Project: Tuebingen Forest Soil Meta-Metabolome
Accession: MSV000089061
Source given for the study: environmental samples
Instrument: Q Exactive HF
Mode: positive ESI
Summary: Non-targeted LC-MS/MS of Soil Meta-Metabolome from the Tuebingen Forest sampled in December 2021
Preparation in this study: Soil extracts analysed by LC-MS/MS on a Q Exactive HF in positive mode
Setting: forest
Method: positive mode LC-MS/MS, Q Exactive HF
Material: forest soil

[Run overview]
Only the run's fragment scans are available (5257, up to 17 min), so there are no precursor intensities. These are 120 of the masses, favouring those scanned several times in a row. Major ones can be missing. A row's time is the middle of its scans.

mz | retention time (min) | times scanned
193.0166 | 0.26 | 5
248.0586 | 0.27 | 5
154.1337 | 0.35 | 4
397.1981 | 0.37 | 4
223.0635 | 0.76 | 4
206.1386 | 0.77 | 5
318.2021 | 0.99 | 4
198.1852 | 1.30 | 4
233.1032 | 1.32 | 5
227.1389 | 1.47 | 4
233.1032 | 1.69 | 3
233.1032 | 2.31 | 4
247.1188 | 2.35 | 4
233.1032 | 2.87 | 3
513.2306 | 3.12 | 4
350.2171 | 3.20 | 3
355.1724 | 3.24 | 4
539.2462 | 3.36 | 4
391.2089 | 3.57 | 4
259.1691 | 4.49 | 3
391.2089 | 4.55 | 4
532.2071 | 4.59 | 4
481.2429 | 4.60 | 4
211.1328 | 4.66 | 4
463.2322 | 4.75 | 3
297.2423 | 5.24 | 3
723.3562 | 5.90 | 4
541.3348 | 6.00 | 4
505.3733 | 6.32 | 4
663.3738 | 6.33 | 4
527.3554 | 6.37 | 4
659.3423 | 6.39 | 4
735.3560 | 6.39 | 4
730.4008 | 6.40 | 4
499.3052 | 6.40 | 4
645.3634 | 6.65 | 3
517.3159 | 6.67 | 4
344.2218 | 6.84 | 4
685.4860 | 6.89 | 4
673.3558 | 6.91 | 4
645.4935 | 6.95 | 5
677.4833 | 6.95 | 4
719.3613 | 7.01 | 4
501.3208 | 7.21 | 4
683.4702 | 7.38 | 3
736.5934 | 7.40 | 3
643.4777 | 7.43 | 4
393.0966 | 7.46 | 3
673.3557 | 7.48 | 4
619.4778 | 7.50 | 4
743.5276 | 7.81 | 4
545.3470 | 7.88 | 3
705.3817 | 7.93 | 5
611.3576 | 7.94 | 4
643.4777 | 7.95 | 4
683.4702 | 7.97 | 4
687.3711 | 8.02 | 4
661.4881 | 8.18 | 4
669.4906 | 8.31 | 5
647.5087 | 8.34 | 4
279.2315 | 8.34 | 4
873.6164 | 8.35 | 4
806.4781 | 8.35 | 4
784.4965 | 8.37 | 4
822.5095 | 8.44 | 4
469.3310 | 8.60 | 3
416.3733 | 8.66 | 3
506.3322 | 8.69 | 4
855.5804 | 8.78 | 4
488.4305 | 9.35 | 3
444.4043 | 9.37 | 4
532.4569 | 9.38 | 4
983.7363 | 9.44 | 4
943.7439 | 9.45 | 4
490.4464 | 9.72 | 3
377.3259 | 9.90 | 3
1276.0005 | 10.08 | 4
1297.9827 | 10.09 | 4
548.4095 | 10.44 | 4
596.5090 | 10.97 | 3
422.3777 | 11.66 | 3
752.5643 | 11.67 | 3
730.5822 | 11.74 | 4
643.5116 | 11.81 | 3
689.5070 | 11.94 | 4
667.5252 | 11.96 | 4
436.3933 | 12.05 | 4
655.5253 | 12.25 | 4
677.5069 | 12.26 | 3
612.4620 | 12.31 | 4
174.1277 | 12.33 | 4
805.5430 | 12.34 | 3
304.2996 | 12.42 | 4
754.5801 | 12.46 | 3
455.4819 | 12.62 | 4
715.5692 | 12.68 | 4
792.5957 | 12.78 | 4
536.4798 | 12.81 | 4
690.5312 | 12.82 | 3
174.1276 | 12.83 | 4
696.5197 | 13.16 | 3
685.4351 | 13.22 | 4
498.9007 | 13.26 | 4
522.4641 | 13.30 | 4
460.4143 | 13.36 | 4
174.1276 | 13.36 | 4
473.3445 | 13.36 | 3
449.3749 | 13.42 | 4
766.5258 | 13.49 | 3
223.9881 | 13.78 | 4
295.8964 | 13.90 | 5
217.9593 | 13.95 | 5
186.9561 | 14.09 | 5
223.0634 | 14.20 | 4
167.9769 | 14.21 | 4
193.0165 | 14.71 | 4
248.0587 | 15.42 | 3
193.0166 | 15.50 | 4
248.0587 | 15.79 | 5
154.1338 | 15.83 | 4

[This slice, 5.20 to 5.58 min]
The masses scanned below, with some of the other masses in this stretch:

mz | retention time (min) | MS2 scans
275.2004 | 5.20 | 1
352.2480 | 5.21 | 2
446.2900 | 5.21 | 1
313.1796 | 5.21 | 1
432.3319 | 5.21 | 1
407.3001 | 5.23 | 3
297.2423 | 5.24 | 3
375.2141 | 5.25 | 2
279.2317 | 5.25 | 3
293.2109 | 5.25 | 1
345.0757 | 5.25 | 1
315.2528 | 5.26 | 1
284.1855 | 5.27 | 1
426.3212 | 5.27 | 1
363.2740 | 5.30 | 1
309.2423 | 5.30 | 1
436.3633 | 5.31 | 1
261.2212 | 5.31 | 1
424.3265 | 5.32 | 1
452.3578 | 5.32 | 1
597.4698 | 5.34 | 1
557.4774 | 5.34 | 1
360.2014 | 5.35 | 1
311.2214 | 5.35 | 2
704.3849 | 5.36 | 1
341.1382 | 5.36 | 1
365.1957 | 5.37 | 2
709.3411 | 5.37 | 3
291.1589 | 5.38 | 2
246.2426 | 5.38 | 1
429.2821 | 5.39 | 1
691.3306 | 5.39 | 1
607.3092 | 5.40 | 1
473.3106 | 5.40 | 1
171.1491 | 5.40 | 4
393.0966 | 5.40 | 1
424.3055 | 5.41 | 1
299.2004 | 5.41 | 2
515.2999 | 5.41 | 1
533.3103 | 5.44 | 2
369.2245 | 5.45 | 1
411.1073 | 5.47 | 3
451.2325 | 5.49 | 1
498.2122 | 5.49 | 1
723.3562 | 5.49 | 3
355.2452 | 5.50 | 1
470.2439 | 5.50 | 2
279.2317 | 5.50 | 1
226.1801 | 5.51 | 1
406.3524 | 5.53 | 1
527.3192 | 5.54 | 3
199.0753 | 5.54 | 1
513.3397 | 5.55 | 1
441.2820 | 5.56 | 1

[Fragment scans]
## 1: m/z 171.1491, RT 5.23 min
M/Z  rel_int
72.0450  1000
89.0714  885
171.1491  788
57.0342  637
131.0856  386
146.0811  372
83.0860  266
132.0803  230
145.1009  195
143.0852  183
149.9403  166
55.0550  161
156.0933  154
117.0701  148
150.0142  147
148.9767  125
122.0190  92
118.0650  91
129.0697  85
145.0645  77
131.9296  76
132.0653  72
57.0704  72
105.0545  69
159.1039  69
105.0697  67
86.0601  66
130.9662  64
Ion C9H19N2O+, likely [M+H]+ of C9H18N2O; structure open.

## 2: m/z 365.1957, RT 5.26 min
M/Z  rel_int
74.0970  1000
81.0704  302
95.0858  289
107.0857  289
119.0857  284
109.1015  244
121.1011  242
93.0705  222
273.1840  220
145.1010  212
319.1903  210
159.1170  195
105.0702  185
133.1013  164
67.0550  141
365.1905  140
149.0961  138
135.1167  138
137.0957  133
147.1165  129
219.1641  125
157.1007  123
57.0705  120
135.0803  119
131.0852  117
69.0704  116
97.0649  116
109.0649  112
Mass differences fit CH2O2 to 319.1903. Ion C20H29O6+, likely [M+H]+ of C20H28O6; structure open.

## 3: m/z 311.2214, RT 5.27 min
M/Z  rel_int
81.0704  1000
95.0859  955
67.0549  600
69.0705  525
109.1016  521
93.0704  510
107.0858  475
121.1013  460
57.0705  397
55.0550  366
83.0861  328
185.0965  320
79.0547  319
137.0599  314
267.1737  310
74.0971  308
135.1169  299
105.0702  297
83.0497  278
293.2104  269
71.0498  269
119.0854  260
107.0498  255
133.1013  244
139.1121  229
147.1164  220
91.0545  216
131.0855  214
Ion formula C18H31O4+; adduct and structure open.

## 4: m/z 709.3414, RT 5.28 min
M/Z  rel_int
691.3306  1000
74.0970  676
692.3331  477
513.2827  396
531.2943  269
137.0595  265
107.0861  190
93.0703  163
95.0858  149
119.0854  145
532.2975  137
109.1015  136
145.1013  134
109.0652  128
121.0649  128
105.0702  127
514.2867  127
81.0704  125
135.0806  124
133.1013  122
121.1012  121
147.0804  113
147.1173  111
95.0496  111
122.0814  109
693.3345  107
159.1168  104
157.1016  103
Mass differences fit H2O to 691.3306. Best ion formula, uncertain: C34H54NaO14+. This ion alone may not settle the call.

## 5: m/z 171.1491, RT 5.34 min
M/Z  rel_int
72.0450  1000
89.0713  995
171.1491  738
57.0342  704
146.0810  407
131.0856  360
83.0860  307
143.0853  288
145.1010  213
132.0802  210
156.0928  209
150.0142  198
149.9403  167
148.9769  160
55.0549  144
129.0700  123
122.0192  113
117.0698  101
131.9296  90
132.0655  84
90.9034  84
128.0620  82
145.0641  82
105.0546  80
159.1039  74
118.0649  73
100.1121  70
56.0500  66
Ion C9H19N2O+, likely [M+H]+ of C9H18N2O; structure open.

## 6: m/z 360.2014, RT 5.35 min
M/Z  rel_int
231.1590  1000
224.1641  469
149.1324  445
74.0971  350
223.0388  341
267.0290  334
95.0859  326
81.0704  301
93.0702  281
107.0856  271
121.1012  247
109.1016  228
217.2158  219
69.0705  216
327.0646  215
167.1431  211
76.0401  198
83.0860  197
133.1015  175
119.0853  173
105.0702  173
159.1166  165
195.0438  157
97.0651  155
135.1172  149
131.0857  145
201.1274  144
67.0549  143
Mass differences fit C5H7NO3 to 231.1590. Best ion formula, uncertain: C17H30NO7+.

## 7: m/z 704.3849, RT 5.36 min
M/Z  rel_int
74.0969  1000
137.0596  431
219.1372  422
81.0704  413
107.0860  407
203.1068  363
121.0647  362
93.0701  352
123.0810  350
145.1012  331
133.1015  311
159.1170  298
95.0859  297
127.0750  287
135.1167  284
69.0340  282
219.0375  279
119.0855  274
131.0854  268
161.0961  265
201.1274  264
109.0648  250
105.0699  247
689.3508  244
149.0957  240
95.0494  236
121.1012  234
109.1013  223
Best ion formula, uncertain: C34H58NO14+.

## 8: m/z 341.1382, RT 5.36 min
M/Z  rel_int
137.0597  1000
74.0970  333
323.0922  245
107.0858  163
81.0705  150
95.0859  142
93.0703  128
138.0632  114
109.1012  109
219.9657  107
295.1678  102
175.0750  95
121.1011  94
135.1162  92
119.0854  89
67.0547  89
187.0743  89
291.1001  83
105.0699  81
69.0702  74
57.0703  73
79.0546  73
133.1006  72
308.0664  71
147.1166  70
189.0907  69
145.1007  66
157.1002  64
Best ion formula, uncertain: C20H21O5+.

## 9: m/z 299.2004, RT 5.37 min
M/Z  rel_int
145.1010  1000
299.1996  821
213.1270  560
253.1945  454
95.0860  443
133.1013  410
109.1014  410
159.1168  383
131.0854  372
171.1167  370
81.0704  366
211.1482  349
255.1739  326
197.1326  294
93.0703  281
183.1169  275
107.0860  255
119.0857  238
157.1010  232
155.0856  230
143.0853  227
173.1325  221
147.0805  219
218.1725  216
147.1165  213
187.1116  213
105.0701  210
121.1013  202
Mass differences fit CH2O2 to 253.1945. Small ions: 171.1167 C13H15+, 109.1014 C8H13+, 95.0860 C7H11+, 93.0703 C7H9+, 81.0704 C6H9+. No formula scored well. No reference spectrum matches.

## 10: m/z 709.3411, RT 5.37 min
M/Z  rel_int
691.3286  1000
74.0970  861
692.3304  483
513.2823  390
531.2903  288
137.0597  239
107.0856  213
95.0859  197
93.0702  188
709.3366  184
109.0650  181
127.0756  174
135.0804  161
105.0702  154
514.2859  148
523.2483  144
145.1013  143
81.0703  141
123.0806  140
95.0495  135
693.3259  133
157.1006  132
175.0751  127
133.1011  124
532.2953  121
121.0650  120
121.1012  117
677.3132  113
Best ion formula, uncertain: C34H54NaO14+. This ion alone may not settle the call.

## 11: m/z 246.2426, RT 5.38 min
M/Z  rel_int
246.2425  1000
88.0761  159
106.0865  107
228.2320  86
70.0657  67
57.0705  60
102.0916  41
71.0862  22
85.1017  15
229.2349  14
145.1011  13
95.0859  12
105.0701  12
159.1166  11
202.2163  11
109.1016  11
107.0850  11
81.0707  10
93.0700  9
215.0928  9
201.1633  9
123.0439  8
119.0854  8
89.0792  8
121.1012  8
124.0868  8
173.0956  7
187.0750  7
Ion formula C14H32NO2+; adduct and structure open.

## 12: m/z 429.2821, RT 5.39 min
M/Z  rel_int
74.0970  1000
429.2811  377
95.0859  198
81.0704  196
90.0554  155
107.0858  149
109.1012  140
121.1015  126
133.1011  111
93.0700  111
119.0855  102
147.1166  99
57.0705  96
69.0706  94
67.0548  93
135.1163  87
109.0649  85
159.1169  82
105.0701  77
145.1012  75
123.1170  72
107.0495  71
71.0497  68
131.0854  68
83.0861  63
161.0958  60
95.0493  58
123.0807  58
Ion formula C21H42NaO7+; adduct and structure open. This ion alone may not settle the call.

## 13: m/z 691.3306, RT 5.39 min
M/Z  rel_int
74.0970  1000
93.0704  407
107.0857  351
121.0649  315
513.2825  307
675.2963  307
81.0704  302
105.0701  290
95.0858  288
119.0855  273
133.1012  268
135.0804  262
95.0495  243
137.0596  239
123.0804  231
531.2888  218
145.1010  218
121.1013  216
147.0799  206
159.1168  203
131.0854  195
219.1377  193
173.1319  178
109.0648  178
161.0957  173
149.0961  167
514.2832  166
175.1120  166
Small ions: 121.0649 C8H9O+, 107.0857 C8H11+, 105.0701 C8H9+, 93.0704 C7H9+, 81.0704 C6H9+. No formula scored well. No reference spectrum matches.

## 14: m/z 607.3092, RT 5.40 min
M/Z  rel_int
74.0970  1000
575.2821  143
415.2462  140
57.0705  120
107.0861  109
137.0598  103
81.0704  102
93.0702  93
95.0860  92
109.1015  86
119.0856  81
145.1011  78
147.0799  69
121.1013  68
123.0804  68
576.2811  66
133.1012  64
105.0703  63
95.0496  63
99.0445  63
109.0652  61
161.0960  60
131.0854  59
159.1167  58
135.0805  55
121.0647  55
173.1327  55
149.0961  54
Small ions: 137.0598 C8H9O2+, 107.0861 C8H11+, 95.0860 C7H11+, 93.0702 C7H9+, 81.0704 C6H9+. No formula scored well. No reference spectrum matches.

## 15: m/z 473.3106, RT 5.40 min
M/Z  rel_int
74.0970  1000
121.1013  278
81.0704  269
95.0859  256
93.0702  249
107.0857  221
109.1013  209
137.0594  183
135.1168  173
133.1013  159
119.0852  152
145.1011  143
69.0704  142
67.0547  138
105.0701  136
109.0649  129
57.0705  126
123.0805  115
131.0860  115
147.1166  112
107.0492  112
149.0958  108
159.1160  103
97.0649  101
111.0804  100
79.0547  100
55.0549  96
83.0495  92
Small ions: 109.1013 C8H13+, 107.0857 C8H11+, 95.0859 C7H11+, 93.0702 C7H9+, 74.0970 C4H12N+. No formula scored well. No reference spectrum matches.

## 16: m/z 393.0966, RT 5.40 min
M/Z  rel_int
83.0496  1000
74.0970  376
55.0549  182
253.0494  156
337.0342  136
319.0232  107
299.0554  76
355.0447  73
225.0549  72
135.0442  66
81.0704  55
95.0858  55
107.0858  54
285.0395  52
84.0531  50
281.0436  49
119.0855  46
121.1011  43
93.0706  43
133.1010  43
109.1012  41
Mass differences fit C4H8 to 337.0342. Best ion formula, uncertain: C22H17O7+.

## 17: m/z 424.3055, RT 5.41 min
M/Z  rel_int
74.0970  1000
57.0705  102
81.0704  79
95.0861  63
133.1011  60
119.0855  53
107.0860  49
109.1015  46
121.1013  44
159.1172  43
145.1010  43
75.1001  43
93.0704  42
Ion formula C24H42NO5+; adduct and structure open.

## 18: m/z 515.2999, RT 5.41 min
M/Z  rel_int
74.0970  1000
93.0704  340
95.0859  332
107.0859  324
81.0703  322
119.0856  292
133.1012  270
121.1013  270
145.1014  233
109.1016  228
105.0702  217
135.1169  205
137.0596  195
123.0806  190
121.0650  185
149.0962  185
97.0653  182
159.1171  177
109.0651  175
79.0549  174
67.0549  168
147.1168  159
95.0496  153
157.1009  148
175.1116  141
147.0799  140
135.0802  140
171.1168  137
Best ion formula, uncertain: C30H43O7+.

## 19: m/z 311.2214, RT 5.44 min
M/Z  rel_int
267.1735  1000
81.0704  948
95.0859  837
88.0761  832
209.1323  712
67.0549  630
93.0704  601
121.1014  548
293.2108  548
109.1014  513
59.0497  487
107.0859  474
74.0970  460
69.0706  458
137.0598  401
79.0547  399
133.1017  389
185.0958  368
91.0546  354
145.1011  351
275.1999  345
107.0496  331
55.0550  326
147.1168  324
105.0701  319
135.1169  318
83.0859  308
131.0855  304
Mass differences fit H2O to 293.2108, 2 H2O to 275.1999. Ion formula C18H31O4+; adduct and structure open.
Possible structures for C18H30O4 [M+H]+ (probability): Sterebin A, CC(=O)C=CC1C(C)(O)C(O)C(O)C2C(C)(C)CCCC21C 0.27; none of these 0.73

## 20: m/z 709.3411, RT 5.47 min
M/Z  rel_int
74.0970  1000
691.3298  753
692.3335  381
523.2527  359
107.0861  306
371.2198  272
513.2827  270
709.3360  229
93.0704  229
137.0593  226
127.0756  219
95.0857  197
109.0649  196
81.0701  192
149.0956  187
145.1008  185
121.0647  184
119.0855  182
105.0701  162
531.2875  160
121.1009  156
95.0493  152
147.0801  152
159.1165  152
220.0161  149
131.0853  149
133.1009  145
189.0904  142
Small ions: 127.0756 C7H11O2+, 109.0649 C7H9O+, 107.0861 C8H11+, 95.0857 C7H11+, 93.0704 C7H9+. No formula scored well. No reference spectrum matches.

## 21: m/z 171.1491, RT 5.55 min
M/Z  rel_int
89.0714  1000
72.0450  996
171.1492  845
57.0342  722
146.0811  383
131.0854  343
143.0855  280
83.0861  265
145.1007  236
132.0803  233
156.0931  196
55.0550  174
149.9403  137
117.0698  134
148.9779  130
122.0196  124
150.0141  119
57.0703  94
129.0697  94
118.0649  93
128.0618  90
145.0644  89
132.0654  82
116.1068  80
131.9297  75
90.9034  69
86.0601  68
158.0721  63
Ion C9H19N2O+, likely [M+H]+ of C9H18N2O; structure open.

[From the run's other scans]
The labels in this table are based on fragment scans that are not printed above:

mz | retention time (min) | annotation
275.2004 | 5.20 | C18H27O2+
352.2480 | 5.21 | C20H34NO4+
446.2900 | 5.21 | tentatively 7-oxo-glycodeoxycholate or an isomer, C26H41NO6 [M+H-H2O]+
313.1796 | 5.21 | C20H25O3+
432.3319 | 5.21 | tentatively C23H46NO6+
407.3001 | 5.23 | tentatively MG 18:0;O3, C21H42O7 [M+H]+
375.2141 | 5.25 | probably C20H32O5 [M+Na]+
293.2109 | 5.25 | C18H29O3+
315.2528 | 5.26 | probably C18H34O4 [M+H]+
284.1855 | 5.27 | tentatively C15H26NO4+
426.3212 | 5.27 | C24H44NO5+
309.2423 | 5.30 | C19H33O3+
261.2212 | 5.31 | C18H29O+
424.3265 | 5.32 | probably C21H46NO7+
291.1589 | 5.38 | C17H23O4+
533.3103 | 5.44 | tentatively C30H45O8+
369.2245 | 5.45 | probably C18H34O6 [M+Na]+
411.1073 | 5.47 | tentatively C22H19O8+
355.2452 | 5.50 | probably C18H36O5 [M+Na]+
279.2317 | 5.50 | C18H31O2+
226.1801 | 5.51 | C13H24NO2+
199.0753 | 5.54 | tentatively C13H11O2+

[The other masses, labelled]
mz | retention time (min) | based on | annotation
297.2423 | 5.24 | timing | probably [M+H-H2O]+ of the molecule that gives 315.2528 (C18H34O4)
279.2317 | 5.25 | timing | probably [M+H-2H2O]+ of the molecule that gives 315.2528 (C18H34O4)
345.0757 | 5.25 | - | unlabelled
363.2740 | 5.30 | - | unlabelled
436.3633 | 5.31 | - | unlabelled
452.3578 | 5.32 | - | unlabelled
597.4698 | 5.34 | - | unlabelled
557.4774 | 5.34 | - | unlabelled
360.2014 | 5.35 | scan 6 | tentatively C17H30NO7+
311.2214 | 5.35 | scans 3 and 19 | C18H31O4+
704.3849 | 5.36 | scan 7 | tentatively C34H58NO14+
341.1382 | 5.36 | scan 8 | tentatively C20H21O5+
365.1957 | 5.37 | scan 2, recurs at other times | probably C20H28O6 [M+H]+ (perhaps background, or a peak's tail)
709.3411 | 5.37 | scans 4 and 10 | tentatively C34H54NaO14+
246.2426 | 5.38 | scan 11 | C14H32NO2+
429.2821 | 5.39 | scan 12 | probably C21H42NaO7+
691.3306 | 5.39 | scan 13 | unlabelled
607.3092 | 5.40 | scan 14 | unlabelled
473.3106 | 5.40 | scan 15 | unlabelled
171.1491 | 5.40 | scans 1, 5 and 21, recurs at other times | probably C9H18N2O [M+H]+ (perhaps background, or a peak's tail)
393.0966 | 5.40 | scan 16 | tentatively C22H17O7+
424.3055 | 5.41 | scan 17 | C24H42NO5+
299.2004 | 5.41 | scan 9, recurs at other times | unlabelled (perhaps background, or a peak's tail)
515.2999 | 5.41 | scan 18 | tentatively C30H43O7+
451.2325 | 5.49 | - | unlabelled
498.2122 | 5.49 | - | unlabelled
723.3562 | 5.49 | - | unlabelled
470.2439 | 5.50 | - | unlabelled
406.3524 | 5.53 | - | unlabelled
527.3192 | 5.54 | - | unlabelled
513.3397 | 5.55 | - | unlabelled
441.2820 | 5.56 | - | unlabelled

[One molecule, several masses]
- At 5.26 min, 3 masses probably come from one molecule, C18H34O4: 315.2528 [M+H]+, 297.2423 [M+H-H2O]+ and 279.2317 [M+H-2H2O]+.